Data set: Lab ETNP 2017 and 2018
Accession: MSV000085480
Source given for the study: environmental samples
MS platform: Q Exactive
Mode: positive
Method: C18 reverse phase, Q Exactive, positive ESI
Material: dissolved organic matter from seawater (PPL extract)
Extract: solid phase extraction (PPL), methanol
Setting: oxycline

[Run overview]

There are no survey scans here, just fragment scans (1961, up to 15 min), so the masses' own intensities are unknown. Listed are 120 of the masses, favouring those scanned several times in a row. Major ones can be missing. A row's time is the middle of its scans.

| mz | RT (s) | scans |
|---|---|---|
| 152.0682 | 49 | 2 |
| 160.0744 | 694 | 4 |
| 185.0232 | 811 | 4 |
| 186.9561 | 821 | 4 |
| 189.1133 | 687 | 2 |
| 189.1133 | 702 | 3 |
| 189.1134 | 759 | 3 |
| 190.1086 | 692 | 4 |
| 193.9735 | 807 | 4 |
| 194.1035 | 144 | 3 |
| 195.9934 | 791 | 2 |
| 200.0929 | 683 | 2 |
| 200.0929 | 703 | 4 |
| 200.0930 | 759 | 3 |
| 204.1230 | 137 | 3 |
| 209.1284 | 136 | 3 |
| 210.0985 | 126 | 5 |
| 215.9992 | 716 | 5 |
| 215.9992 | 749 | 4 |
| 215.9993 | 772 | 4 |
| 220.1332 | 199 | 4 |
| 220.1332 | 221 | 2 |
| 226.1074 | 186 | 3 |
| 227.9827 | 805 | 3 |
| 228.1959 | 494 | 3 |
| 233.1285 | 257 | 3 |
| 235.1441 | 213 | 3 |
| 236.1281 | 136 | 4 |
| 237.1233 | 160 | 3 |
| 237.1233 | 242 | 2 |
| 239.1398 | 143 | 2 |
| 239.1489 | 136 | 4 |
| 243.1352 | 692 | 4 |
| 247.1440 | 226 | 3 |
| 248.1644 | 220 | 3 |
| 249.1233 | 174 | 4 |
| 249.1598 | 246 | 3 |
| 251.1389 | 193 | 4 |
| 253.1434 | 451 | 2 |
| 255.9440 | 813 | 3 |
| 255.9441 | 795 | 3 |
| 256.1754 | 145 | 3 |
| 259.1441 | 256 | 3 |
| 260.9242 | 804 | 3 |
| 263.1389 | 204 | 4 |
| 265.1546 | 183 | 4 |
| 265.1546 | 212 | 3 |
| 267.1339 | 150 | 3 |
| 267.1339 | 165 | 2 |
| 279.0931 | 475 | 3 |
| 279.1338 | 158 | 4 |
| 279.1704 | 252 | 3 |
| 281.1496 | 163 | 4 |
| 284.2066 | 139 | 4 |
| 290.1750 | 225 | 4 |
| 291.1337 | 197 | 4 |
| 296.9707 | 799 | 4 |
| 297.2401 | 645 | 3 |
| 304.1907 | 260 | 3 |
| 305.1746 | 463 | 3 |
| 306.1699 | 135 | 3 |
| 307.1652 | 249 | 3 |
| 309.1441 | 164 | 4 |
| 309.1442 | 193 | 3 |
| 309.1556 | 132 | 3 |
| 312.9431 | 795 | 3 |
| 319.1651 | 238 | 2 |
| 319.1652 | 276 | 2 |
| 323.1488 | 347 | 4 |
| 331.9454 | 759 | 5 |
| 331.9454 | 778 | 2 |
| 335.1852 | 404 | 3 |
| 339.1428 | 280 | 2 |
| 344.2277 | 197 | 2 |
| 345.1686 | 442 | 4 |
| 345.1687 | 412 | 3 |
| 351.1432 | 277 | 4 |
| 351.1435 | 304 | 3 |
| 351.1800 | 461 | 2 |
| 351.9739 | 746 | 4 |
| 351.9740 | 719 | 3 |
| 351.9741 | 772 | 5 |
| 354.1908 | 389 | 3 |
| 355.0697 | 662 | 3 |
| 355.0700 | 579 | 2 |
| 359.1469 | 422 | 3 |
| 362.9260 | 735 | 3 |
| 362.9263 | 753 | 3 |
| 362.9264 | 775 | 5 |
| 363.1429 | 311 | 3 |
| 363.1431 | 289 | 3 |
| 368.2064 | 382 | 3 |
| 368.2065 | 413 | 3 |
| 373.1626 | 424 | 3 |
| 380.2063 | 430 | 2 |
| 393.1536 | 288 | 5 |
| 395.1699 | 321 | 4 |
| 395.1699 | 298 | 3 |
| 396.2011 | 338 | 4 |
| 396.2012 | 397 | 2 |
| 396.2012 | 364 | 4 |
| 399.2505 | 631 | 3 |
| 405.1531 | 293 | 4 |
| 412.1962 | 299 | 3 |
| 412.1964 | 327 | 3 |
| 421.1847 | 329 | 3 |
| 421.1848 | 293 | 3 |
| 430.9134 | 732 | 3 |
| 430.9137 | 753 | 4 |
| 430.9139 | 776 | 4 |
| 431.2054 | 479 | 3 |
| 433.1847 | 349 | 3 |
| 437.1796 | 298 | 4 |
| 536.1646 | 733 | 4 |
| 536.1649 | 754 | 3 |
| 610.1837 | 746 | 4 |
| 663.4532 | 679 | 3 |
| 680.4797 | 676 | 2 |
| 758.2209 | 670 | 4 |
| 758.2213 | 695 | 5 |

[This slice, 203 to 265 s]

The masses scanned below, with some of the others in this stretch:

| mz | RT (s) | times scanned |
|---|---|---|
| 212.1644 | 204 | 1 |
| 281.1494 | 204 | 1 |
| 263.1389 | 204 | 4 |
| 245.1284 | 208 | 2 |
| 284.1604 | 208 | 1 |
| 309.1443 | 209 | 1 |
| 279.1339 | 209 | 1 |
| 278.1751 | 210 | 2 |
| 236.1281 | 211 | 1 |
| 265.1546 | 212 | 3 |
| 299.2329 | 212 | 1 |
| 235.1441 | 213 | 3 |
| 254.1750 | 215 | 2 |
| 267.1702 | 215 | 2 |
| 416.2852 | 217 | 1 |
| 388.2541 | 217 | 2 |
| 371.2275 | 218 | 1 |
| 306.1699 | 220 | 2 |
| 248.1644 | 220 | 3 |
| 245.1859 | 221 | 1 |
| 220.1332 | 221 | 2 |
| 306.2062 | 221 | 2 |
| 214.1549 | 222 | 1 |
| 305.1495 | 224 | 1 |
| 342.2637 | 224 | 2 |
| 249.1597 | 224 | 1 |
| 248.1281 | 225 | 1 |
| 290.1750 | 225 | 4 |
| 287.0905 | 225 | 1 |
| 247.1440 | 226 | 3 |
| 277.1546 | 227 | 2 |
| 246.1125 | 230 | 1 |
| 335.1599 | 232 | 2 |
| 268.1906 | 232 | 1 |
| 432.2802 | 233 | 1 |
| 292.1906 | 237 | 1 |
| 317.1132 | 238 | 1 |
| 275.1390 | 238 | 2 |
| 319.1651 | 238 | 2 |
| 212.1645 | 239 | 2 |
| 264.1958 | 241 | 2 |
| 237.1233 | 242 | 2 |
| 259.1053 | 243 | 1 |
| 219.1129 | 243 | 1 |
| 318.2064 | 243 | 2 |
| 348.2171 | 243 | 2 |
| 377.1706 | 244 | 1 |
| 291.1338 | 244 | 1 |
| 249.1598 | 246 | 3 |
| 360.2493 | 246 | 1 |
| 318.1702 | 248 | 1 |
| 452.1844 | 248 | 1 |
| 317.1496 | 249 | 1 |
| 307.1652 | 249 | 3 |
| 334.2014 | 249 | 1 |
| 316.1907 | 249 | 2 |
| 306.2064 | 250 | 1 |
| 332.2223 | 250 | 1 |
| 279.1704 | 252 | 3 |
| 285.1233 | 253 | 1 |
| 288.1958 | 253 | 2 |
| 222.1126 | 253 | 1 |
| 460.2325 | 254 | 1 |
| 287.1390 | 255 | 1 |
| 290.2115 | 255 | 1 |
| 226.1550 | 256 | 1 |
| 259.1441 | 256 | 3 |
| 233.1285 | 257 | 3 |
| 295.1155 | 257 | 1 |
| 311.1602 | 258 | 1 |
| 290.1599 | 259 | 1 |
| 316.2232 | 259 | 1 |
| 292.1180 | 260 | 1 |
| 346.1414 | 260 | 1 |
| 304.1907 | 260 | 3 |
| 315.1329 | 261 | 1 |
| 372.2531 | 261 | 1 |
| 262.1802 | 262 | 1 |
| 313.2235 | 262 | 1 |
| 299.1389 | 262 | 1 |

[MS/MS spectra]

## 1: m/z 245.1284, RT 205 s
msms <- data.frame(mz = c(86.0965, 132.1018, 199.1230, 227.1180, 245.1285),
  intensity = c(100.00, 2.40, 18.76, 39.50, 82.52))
Composition C14H17N2O2+; not identified further.
Assigned peaks:
  86.0965 C5H12N+ (loss of C9H5NO2)
  199.1230 C13H15N2+ (loss of CH2O2)
  227.1180 C14H15N2O+ (loss of H2O)
  245.1285 precursor

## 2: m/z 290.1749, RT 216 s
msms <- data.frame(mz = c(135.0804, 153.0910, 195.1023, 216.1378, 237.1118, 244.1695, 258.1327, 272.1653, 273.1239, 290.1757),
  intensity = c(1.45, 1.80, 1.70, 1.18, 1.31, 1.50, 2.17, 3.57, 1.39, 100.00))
Composition C17H24NO3+; not identified further.
Assigned peaks:
  135.0804 C9H11O+ (loss of C8H13NO2)
  153.0910 C9H13O2+ (loss of C8H11NO)
  195.1023 C11H15O3+ (loss of C6H9N)
  216.1378 C14H18NO+ (loss of C3H6O2)
  244.1695 C16H22NO+ (loss of CH2O2)
  272.1653 C17H22NO2+ (loss of H2O)
  290.1757 precursor

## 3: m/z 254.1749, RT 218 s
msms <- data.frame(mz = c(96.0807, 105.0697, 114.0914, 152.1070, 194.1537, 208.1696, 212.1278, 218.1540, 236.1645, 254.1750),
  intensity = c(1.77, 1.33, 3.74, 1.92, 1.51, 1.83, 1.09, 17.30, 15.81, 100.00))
Likely formula C14H23NO3 ([M+H]+, ion C14H24NO3+).
Assigned peaks:
  96.0807 C6H10N+ (loss of C8H14O3)
  105.0697 C8H9+ (loss of C6H15NO3)
  114.0914 C6H12NO+ (loss of C8H12O2)
  152.1070 C9H14NO+ (loss of C5H10O2)
  194.1537 C12H20NO+ (loss of C2H4O2)
  208.1696 C13H22NO+ (loss of CH2O2)
  212.1278 C11H18NO3+ (loss of C3H6)
  218.1540 C14H20NO+ (loss of 2 H2O)
  236.1645 C14H22NO2+ (loss of H2O)
  254.1750 precursor

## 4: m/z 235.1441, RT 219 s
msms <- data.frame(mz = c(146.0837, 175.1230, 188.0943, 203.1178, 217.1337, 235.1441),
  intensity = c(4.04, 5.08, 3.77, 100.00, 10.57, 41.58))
Likely formula C13H18N2O2 ([M+H]+, ion C13H19N2O2+).
Assigned peaks:
  175.1230 C11H15N2+ (loss of C2H4O2)
  203.1178 C12H15N2O+ (loss of CH4O)
  217.1337 C13H17N2O+ (loss of H2O)
  235.1441 precursor

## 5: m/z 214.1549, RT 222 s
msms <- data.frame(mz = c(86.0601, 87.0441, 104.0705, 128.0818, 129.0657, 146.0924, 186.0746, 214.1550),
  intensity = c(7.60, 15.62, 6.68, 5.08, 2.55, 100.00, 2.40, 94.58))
Likely formula C10H19N3O2 ([M+H]+, ion C10H20N3O2+).
Assigned peaks:
  86.0601 C4H8NO+ (loss of C6H12N2O)
  87.0441 C4H7O2+ (loss of C6H13N3)
  104.0705 C4H10NO2+ (loss of C6H10N2)
  128.0818 C5H10N3O+ (loss of C5H10O)
  146.0924 C5H12N3O2+ (loss of C5H8)
  214.1550 precursor
Chance of each structure for C10H19N3O2 [M+H]+:
  CC(C)=CCNC(N)=NCCCC(=O)O 21%
  N-(3-carboxypropyl)-N-(3-methyl-2-butenyl) guanidine, CC(C)=CCN(CCCC(=O)O)C(=N)N 10%
  CC(C)=CCOC(=O)CCCN=C(N)N (in silico) 6%
  something else 63%

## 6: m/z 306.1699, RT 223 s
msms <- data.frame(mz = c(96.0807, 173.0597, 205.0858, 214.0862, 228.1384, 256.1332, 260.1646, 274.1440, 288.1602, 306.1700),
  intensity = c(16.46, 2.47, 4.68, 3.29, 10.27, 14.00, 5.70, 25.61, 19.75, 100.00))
Likely formula C17H23NO4 ([M+H]+, ion C17H24NO4+).
Assigned peaks:
  96.0807 C6H10N+
  173.0597 C11H9O2+ (loss of C6H15NO2)
  205.0858 C12H13O3+ (loss of C5H11NO)
  228.1384 C15H18NO+ (loss of C2H6O3)
  256.1332 C16H18NO2+
  260.1646 C16H22NO2+ (loss of CH2O2)
  274.1440 C16H20NO3+ (loss of CH4O)
  288.1602 C17H22NO3+ (loss of H2O)
  306.1700 precursor

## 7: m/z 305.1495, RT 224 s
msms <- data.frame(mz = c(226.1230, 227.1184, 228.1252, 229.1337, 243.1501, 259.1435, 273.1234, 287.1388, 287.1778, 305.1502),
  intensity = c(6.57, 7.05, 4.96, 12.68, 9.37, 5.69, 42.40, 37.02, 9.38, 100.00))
Composition C16H21N2O4+; not identified further.
Assigned peaks:
  226.1230 C15H16NO+ (loss of CH5NO3)
  227.1184 C14H15N2O+ (loss of C2H6O3)
  228.1252 C14H16N2O+•
  229.1337 C14H17N2O+ (loss of C2H4O3)
  243.1501 C15H19N2O+ (loss of CH2O3)
  259.1435 C15H19N2O2+ (loss of CH2O2)
  273.1234 C15H17N2O3+ (loss of CH4O)
  287.1388 C16H19N2O3+ (loss of H2O)
  305.1502 precursor

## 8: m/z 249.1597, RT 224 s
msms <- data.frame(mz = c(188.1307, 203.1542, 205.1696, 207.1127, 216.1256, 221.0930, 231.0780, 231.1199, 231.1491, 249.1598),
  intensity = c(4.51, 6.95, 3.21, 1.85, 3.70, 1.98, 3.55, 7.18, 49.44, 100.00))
Likely formula C14H20N2O2 ([M+H]+, ion C14H21N2O2+).
Assigned peaks:
  203.1542 C13H19N2+ (loss of CH2O2)
  205.1696 C13H21N2+ (loss of CO2)
  231.1491 C14H19N2O+ (loss of H2O)
  249.1598 precursor

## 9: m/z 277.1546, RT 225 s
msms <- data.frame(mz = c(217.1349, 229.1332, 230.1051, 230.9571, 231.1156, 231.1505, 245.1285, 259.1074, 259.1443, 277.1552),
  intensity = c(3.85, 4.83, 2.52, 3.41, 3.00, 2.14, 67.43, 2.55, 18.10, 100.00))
Best ion formula, uncertain: C15H21N2O3+.
Assigned peaks:
  229.1332 C14H17N2O+ (loss of CH4O2)
  245.1285 C14H17N2O2+ (loss of CH4O)
  259.1443 C15H19N2O2+ (loss of H2O)
  277.1552 precursor
Chance of each structure for C15H20N2O3 [M+H]+:
  COC12ONC(c3ccccc3O)C1N1CCC2CC1 18%
  something else 82%

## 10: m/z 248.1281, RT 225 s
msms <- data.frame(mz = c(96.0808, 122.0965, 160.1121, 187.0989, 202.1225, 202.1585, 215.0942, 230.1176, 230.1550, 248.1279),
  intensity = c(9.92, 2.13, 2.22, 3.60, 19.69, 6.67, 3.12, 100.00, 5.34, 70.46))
Likely formula C14H17NO3 ([M+H]+, ion C14H18NO3+).
Assigned peaks:
  96.0808 C6H10N+ (loss of C8H8O3)
  202.1225 C13H16NO+ (loss of CH2O2)
  230.1176 C14H16NO2+ (loss of H2O)
  248.1279 precursor

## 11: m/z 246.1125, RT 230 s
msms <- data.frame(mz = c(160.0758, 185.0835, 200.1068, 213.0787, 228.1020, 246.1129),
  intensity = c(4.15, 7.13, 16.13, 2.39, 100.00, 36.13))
Composition C14H16NO3+; not identified further.
Assigned peaks:
  160.0758 C10H10NO+ (loss of C4H6O2)
  200.1068 C13H14NO+ (loss of CH2O2)
  228.1020 C14H14NO2+ (loss of H2O)
  246.1129 precursor

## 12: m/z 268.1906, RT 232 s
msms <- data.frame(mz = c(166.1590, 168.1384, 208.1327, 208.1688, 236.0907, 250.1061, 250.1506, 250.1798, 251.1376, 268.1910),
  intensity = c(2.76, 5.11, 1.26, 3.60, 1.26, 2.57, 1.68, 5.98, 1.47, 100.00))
Composition C15H26NO3+; not identified further.
Assigned peaks:
  166.1590 C11H20N+ (loss of C4H6O3)
  168.1384 C10H18NO+ (loss of C5H8O2)
  208.1327 C12H18NO2+ (loss of C3H8O)
  208.1688 C13H22NO+ (loss of C2H4O2)
  250.1798 C15H24NO2+ (loss of H2O)
  268.1910 precursor

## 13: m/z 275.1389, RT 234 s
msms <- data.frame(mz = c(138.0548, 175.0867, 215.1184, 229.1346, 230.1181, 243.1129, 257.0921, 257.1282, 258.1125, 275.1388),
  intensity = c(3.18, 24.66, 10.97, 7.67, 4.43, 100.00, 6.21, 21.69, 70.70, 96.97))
Composition C15H19N2O3+; not identified further.
Assigned peaks:
  175.0867 C10H11N2O+ (loss of C5H8O2)
  215.1184 C13H15N2O+ (loss of C2H4O2)
  229.1346 C14H17N2O+ (loss of CH2O2)
  230.1181 C14H16NO2+ (loss of CH3NO)
  243.1129 C14H15N2O2+ (loss of CH4O)
  257.1282 C15H17N2O2+ (loss of H2O)
  258.1125 C15H16NO3+ (loss of NH3)
  275.1388 precursor

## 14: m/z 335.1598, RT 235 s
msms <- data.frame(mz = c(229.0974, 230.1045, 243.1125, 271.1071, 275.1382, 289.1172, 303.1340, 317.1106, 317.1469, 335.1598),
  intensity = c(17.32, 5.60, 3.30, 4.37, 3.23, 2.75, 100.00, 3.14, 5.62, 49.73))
Composition C17H23N2O5+; not identified further.
Assigned peaks:
  229.0974 C13H13N2O2+ (loss of C4H10O3)
  271.1071 C15H15N2O3+
  303.1340 C16H19N2O4+ (loss of CH4O)
  335.1598 precursor

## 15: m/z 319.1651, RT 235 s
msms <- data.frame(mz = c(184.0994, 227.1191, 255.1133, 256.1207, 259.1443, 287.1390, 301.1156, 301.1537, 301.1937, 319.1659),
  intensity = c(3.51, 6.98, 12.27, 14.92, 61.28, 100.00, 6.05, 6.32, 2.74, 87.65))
Likely formula C17H22N2O4 ([M+H]+, ion C17H23N2O4+).
Assigned peaks:
  255.1133 C15H15N2O2+
  256.1207 C15H16N2O2+•
  259.1443 C15H19N2O2+ (loss of C2H4O2)
  287.1390 C16H19N2O3+ (loss of CH4O)
  319.1659 precursor

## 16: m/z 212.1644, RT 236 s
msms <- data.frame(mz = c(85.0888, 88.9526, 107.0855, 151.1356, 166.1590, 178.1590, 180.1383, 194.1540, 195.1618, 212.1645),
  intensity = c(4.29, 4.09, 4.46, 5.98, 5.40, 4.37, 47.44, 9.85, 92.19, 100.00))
Composition C12H22NO2+; not identified further.
Assigned peaks:
  107.0855 C8H11+ (loss of C4H11NO2)
  166.1590 C11H20N+ (loss of CH2O2)
  180.1383 C11H18NO+ (loss of CH4O)
  194.1540 C12H20NO+ (loss of H2O)
  212.1645 precursor

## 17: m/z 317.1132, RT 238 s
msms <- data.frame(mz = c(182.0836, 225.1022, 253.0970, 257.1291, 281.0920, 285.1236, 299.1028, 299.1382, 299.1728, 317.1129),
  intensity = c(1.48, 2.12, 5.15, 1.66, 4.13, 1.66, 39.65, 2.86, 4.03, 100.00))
Likely formula C16H16N2O5 ([M+H]+, ion C16H17N2O5+).
Assigned peaks:
  225.1022 C14H13N2O+ (loss of C2H4O4)
  253.0970 C15H13N2O2+ (loss of CH2O2 + H2O)
  281.0920 C16H13N2O3+ (loss of 2 H2O)
  299.1028 C16H15N2O4+ (loss of H2O)
  317.1129 precursor

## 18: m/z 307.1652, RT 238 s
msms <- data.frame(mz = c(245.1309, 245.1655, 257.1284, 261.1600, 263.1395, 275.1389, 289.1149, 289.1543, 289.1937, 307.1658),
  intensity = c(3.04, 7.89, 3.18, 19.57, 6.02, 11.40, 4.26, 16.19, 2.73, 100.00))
Likely formula C16H22N2O4 ([M+H]+, ion C16H23N2O4+).
Assigned peaks:
  245.1655 C15H21N2O+ (loss of CH2O3)
  257.1284 C15H17N2O2+
  261.1600 C15H21N2O2+ (loss of CH2O2)
  263.1395 C14H19N2O3+ (loss of C2H4O)
  275.1389 C15H19N2O3+ (loss of CH4O)
  289.1543 C16H21N2O3+ (loss of H2O)
  307.1658 precursor

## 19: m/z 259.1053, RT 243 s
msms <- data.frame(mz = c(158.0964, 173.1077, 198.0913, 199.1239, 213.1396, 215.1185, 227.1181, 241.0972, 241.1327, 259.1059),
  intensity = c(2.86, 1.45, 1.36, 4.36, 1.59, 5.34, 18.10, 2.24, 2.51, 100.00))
Composition C12H16N2NaO3+; not identified further. This ion alone may not settle the call.

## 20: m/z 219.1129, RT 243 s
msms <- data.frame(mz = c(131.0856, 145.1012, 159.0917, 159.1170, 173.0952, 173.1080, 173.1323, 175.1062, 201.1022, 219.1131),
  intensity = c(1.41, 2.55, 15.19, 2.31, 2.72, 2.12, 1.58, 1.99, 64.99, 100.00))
Likely formula C12H14N2O2 ([M+H]+, ion C12H15N2O2+).
Assigned peaks:
  159.0917 C10H11N2+ (loss of C2H4O2)
  201.1022 C12H13N2O+ (loss of H2O)
  219.1131 precursor

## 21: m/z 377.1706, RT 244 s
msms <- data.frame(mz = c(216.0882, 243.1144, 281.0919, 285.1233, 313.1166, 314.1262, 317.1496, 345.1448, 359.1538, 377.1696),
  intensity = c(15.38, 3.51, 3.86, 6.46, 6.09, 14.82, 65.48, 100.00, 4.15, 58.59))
Likely formula C19H24N2O6 ([M+H]+, ion C19H25N2O6+).
Assigned peaks:
  285.1233 C16H17N2O3+ (loss of C3H8O3)
  314.1262 C17H18N2O4+•
  317.1496 C17H21N2O4+ (loss of C2H4O2)
  345.1448 C18H21N2O5+ (loss of CH4O)
  377.1696 precursor

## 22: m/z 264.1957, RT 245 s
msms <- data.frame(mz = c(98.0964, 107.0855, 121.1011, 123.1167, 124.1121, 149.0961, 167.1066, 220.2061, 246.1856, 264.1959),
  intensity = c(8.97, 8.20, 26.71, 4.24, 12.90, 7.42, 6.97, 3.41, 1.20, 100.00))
Composition C16H26NO2+; not identified further.
Assigned peaks:
  98.0964 C6H12N+ (loss of C10H14O2)
  107.0855 C8H11+ (loss of C8H15NO2)
  121.1011 C9H13+ (loss of C7H13NO2)
  123.1167 C9H15+ (loss of C7H11NO2)
  124.1121 C8H14N+ (loss of C8H12O2)
  149.0961 C10H13O+ (loss of C6H13NO)
  167.1066 C10H15O2+ (loss of C6H11N)
  220.2061 C15H26N+ (loss of CO2)
  246.1856 C16H24NO+ (loss of H2O)
  264.1959 precursor

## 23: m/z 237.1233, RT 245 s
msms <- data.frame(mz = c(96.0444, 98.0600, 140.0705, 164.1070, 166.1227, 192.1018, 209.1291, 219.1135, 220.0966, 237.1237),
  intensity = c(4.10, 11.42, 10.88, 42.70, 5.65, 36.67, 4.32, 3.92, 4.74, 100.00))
Composition C12H17N2O3+; not identified further.
Assigned peaks:
  96.0444 C5H6NO+ (loss of C7H11NO2)
  98.0600 C5H8NO+ (loss of C7H9NO2)
  140.0705 C7H10NO2+ (loss of C5H7NO)
  164.1070 C10H14NO+ (loss of C2H3NO2)
  166.1227 C10H16NO+ (loss of C2HNO2)
  192.1018 C11H14NO2+ (loss of CH3NO)
  209.1291 C11H17N2O2+ (loss of CO)
  219.1135 C12H15N2O2+ (loss of H2O)
  220.0966 C12H14NO3+ (loss of NH3)
  237.1237 precursor

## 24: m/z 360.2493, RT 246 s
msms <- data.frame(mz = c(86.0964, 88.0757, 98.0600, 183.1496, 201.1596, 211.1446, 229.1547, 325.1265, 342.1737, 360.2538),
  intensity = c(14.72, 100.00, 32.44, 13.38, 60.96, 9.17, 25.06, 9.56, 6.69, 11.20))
Likely formula C17H33N3O5 ([M+H]+, ion C17H34N3O5+). Class: Carboxylic acids and derivatives.
Assigned peaks:
  86.0964 C5H12N+
  88.0757 C4H10NO+
  98.0600 C5H8NO+
  183.1496 C10H19N2O+ (loss of C7H15NO4)
  201.1596 C10H21N2O2+ (loss of C7H13NO3)
  211.1446 C11H19N2O2+ (loss of C6H15NO3)
  229.1547 C11H21N2O3+ (loss of C6H13NO2)
  360.2538 precursor

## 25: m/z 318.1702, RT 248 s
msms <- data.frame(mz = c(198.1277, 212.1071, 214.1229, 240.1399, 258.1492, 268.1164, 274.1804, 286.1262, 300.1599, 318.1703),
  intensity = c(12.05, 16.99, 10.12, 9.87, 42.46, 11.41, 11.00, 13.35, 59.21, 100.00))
Composition C18H24NO4+; not identified further.
Assigned peaks:
  198.1277 C14H16N+ (loss of C4H8O4)
  212.1071 C14H14NO+ (loss of C4H10O3)
  214.1229 C14H16NO+ (loss of C4H8O3)
  258.1492 C16H20NO2+ (loss of C2H4O2)
  274.1804 C17H24NO2+ (loss of CO2)
  300.1599 C18H22NO3+ (loss of H2O)
  318.1703 precursor

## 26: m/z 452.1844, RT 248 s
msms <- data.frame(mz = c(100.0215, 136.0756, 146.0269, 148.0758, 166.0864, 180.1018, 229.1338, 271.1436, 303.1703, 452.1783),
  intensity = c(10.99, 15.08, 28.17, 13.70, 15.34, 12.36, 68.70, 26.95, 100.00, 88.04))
Low-mass fragments fit 166.0864 C9H12NO2+, 136.0756 C8H10NO+. Ranked ion formulas (unconfirmed): C21H30N3O6S+, score 0.42. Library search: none.

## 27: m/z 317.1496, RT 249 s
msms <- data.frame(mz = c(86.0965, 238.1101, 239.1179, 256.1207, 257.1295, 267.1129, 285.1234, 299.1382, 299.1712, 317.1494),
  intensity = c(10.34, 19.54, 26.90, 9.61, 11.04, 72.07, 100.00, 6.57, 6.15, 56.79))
Likely formula C17H20N2O4 ([M+H]+, ion C17H21N2O4+).
Assigned peaks:
  86.0965 C5H12N+
  238.1101 C15H14N2O+•
  239.1179 C15H15N2O+ (loss of C2H6O3)
  257.1295 C15H17N2O2+ (loss of C2H4O2)
  267.1129 C16H15N2O2+
  285.1234 C16H17N2O3+ (loss of CH4O)
  299.1382 C17H19N2O3+ (loss of H2O)
  317.1494 precursor

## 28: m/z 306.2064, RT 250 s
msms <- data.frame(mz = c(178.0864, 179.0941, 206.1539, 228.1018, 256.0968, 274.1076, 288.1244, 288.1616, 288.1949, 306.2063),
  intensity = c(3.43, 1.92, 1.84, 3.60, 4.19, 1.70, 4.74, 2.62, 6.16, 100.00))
Composition C18H28NO3+; not identified further.
Assigned peaks:
  178.0864 C10H12NO2+ (loss of C8H16O)
  179.0941 C10H13NO2+•
  206.1539 C13H20NO+ (loss of C5H8O2)
  288.1949 C18H26NO2+ (loss of H2O)
  306.2063 precursor

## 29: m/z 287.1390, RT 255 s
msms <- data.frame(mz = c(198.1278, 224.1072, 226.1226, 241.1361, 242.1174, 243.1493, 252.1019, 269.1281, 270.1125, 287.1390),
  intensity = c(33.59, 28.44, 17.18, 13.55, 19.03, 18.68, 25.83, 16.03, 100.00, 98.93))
Composition C16H19N2O3+; not identified further.
Assigned peaks:
  198.1278 C14H16N+ (loss of C2H3NO3)
  224.1072 C15H14NO+ (loss of CH5NO2)
  226.1226 C15H16NO+ (loss of CH3NO2)
  242.1174 C15H16NO2+ (loss of CH3NO)
  243.1493 C15H19N2O+ (loss of CO2)
  252.1019 C16H14NO2+ (loss of H2O + NH3)
  269.1281 C16H17N2O2+ (loss of H2O)
  270.1125 C16H16NO3+ (loss of NH3)
  287.1390 precursor

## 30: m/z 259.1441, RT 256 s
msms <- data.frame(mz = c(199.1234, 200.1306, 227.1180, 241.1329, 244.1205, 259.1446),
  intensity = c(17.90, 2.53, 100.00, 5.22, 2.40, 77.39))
Likely formula C15H18N2O2 ([M+H]+, ion C15H19N2O2+).
Assigned peaks:
  199.1234 C13H15N2+ (loss of C2H4O2)
  227.1180 C14H15N2O+ (loss of CH4O)
  241.1329 C15H17N2O+ (loss of H2O)
  259.1446 precursor

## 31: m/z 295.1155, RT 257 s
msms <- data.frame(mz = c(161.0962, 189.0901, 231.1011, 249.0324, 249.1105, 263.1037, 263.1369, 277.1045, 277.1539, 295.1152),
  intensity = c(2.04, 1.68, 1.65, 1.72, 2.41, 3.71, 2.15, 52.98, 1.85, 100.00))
Composition C13H20NaO6+; not identified further. This ion alone may not settle the call.
Assigned peaks:
  249.1105 C12H18NaO4+ (loss of CH2O2)
  277.1045 C13H18NaO5+ (loss of H2O)
  295.1152 precursor

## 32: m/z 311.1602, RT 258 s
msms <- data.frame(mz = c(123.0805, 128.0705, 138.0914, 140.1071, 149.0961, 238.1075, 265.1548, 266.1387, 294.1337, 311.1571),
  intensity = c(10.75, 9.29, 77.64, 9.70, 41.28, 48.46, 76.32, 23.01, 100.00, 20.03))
Composition C15H23N2O5+; not identified further.
Assigned peaks:
  123.0805 C8H11O+ (loss of C7H12N2O4)
  128.0705 C6H10NO2+ (loss of C9H13NO3)
  138.0914 C8H12NO+ (loss of C7H11NO4)
  140.1071 C8H14NO+ (loss of C7H9NO4)
  149.0961 C10H13O+ (loss of C5H10N2O4)
  238.1075 C12H16NO4+ (loss of C3H7NO)
  265.1548 C14H21N2O3+ (loss of CH2O2)
  266.1387 C14H20NO4+ (loss of CH3NO)
  294.1337 C15H20NO5+ (loss of NH3)
  311.1571 precursor

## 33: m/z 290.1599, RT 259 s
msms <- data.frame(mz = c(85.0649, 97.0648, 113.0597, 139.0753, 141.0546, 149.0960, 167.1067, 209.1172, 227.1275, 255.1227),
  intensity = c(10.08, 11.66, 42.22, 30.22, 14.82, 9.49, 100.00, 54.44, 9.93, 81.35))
Likely formula C13H20O6 ([M+NH4]+, ion C13H24NO6+).
Assigned peaks:
  85.0649 C5H9O+
  97.0648 C6H9O+ (loss of C7H15NO5)
  113.0597 C6H9O2+ (loss of C7H15NO4)
  139.0753 C8H11O2+ (loss of C5H13NO4)
  141.0546 C7H9O3+ (loss of C6H15NO3)
  149.0960 C10H13O+
  167.1067 C10H15O2+ (loss of C3H9NO4)
  209.1172 C12H17O3+
  227.1275 C12H19O4+ (loss of CH5NO2)
  255.1227 C13H19O5+ (loss of H2O + NH3)

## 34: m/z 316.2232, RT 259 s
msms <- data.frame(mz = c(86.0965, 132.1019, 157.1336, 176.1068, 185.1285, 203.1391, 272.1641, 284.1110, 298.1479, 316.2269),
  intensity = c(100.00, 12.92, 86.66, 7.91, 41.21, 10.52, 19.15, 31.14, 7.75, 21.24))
Likely formula C15H29N3O4 ([M+H]+, ion C15H30N3O4+).
Assigned peaks:
  86.0965 C5H12N+
  132.1019 C6H14NO2+ (loss of C9H16N2O2)
  157.1336 C8H17N2O+ (loss of C7H13NO3)
  185.1285 C9H17N2O2+ (loss of C6H13NO2)
  203.1391 C9H19N2O3+ (loss of C6H11NO)
  316.2269 precursor
Chance of each structure for C15H29N3O4 [M+H]+:
  Leu-Ala-Leu, CC(C)CC(N)C(=O)NC(C)C(=O)NC(CC(C)C)C(=O)O 13%
  something else 87%

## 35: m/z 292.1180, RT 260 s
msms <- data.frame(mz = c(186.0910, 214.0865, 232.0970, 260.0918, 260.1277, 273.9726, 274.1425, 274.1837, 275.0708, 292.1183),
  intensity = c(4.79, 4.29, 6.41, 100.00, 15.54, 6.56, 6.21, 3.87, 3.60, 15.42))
Likely formula C15H17NO5 ([M+H]+, ion C15H18NO5+).
Assigned peaks:
  186.0910 C12H12NO+ (loss of C3H6O4)
  214.0865 C13H12NO2+ (loss of C2H6O3)
  232.0970 C13H14NO3+ (loss of C2H4O2)
  260.0918 C14H14NO4+ (loss of CH4O)
  292.1183 precursor

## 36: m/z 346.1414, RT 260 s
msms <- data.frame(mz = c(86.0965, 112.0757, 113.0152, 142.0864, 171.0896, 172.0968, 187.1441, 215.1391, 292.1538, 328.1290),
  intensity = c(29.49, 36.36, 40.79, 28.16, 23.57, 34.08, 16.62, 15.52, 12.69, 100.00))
Low-mass fragments fit 172.0968 C8H14NO3+, 142.0864 C7H12NO2+, 112.0757 C6H10NO+, 86.0965 C5H12N+. Formula: undetermined. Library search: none.

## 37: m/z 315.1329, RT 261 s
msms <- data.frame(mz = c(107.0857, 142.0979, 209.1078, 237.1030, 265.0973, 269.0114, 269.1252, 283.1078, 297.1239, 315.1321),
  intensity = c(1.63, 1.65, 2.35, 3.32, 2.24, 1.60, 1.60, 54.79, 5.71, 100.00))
Neutral losses: CH4O to 283.1078. Ranked ion formulas (unconfirmed): C17H19N2O4+, score 0.80. The first would be C17H18N2O4 as [M+H]+. If C17H19N2O4+: peaks explained: 297.1239 C17H17N2O3+, 283.1078 C16H15N2O3+, 265.0973 C16H13N2O2+, 237.1030 C15H13N2O+, 209.1078 C14H13N2+. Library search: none.

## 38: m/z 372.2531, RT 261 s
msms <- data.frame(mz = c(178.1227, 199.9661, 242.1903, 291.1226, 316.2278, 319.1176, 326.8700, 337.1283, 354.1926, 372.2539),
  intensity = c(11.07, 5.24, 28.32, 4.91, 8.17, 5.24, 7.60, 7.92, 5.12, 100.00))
Ranked ion formulas (unconfirmed): C23H34NO3+, score 0.24. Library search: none.

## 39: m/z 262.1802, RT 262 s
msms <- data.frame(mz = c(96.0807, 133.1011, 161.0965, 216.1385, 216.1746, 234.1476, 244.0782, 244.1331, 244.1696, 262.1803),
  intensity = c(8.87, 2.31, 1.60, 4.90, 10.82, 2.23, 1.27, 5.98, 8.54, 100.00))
Composition C16H24NO2+; not identified further.
Assigned peaks:
  96.0807 C6H10N+ (loss of C10H14O2)
  133.1011 C10H13+ (loss of C6H11NO2)
  161.0965 C11H13O+ (loss of C5H11NO)
  216.1385 C14H18NO+ (loss of C2H6O)
  216.1746 C15H22N+ (loss of CH2O2)
  244.1696 C16H22NO+ (loss of H2O)
  262.1803 precursor

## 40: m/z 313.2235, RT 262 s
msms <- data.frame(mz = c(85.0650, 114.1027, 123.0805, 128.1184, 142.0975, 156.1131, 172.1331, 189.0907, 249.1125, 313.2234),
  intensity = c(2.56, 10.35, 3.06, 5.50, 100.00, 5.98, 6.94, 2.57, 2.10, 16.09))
Best ion formula, uncertain: C15H29N4O3+.
Assigned peaks:
  114.1027 C5H12N3+ (loss of C10H17NO3)
  128.1184 C6H14N3+ (loss of C9H15NO3)
  142.0975 C6H12N3O+ (loss of C9H17NO2)
  156.1131 C7H14N3O+ (loss of C8H15NO2)
  172.1331 C9H18NO2+ (loss of C6H11N3O)
  313.2234 precursor

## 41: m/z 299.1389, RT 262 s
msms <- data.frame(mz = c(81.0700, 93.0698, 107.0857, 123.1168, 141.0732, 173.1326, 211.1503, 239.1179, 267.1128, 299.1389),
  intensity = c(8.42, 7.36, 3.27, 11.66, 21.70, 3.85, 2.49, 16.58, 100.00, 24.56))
Likely formula C17H18N2O3 ([M+H]+, ion C17H19N2O3+).
Assigned peaks:
  81.0700 C6H9+
  93.0698 C7H9+
  123.1168 C9H15+ (loss of C8H4N2O3)
  239.1179 C15H15N2O+ (loss of C2H4O2)
  267.1128 C16H15N2O2+ (loss of CH4O)
  299.1389 precursor

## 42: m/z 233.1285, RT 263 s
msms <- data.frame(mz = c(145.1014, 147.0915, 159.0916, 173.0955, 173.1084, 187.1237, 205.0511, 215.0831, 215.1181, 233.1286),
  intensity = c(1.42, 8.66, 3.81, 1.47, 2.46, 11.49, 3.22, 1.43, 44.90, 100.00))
Composition C13H17N2O2+; not identified further.
Assigned peaks:
  147.0915 C9H11N2+ (loss of C4H6O2)
  159.0916 C10H11N2+ (loss of C3H6O2)
  173.1084 C11H13N2+ (loss of C2H4O2)
  187.1237 C12H15N2+ (loss of CH2O2)
  215.1181 C13H15N2O+ (loss of H2O)
  233.1286 precursor

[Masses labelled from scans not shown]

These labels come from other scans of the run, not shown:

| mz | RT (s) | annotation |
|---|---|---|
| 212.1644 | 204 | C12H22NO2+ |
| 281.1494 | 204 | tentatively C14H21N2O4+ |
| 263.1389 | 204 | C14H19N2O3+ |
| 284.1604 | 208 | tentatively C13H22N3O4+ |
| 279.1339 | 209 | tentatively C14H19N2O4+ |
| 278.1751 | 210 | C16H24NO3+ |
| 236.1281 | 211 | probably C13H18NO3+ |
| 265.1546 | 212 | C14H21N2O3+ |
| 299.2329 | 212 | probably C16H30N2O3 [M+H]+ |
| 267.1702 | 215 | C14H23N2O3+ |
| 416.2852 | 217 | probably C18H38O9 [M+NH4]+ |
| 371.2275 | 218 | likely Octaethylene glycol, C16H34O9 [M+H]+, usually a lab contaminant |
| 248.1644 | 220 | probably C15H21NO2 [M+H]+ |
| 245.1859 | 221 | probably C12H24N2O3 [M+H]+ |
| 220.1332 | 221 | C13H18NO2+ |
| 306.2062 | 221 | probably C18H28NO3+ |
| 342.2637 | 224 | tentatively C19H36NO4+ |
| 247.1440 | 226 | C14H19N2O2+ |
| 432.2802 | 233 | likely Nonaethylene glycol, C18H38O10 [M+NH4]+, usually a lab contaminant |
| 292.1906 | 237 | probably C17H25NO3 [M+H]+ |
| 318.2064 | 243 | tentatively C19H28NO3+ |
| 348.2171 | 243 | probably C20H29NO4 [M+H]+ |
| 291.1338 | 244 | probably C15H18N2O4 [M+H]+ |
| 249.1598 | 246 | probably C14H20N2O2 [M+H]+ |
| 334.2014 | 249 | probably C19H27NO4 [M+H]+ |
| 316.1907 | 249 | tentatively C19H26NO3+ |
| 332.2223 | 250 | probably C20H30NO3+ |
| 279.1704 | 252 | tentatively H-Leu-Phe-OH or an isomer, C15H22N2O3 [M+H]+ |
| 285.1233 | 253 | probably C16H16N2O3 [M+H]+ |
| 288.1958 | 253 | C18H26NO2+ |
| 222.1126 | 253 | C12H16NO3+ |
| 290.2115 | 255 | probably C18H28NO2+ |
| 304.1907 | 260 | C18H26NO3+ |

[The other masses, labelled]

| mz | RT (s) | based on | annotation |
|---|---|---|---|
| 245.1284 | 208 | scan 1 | C14H17N2O2+ |
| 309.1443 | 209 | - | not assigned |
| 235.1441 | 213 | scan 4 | probably C13H18N2O2 [M+H]+ |
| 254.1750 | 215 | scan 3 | probably C14H23NO3 [M+H]+ |
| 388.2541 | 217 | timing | probably [M+NH4]+ of the molecule that gives 371.2275 (likely Octaethylene glycol), usually a lab contaminant |
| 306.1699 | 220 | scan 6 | probably C17H23NO4 [M+H]+ |
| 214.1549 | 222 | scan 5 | probably C10H19N3O2 [M+H]+ |
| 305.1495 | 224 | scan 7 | C16H21N2O4+ |
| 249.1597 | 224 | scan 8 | probably C14H20N2O2 [M+H]+ |
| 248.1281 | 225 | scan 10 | probably C14H17NO3 [M+H]+ |
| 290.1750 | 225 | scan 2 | C17H24NO3+ |
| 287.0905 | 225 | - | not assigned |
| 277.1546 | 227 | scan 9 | tentatively C15H21N2O3+ |
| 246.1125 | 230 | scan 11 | C14H16NO3+ |
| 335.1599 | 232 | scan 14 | C17H23N2O5+ |
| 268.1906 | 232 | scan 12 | C15H26NO3+ |
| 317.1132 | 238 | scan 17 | probably C16H16N2O5 [M+H]+ |
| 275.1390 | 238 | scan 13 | C15H19N2O3+ |
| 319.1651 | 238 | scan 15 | probably C17H22N2O4 [M+H]+ |
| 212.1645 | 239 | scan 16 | C12H22NO2+ |
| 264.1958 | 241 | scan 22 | C16H26NO2+ |
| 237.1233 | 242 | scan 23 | C12H17N2O3+ |
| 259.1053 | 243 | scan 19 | probably C12H16N2NaO3+ |
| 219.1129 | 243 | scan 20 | probably C12H14N2O2 [M+H]+ |
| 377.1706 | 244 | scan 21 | probably C19H24N2O6 [M+H]+ |
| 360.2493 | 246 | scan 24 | probably C17H33N3O5 [M+H]+ |
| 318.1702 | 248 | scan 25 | C18H24NO4+ |
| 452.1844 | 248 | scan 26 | not assigned |
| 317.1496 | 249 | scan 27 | probably C17H20N2O4 [M+H]+ |
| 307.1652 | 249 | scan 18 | probably C16H22N2O4 [M+H]+ |
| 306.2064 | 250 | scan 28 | C18H28NO3+ |
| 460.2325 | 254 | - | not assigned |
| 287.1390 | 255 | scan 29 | C16H19N2O3+ |
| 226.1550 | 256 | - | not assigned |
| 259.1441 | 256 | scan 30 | probably C15H18N2O2 [M+H]+ |
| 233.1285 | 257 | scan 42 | C13H17N2O2+ |
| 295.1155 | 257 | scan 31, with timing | probably [M+Na]+ of the molecule that gives 290.1599 (C13H20O6) |
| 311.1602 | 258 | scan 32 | C15H23N2O5+ |
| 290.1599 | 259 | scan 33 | probably C13H20O6 [M+NH4]+ |
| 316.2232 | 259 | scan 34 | probably C15H29N3O4 [M+H]+ |
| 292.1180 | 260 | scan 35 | probably C15H17NO5 [M+H]+ |
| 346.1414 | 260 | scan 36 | not assigned |
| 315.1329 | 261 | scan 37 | not assigned |
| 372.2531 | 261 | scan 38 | not assigned |
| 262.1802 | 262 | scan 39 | C16H24NO2+ |
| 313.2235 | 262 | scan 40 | tentatively C15H29N4O3+ |
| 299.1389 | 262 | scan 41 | probably C17H18N2O3 [M+H]+ |

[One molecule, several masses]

- At 218 s, 2 masses probably come from one molecule, likely Octaethylene glycol (C16H34O9), usually a lab contaminant: 371.2275 [M+H]+ and 388.2541 [M+NH4]+.
- At 259 s, 2 masses probably come from one molecule, C13H20O6: 290.1599 [M+NH4]+ and 295.1155 [M+Na]+.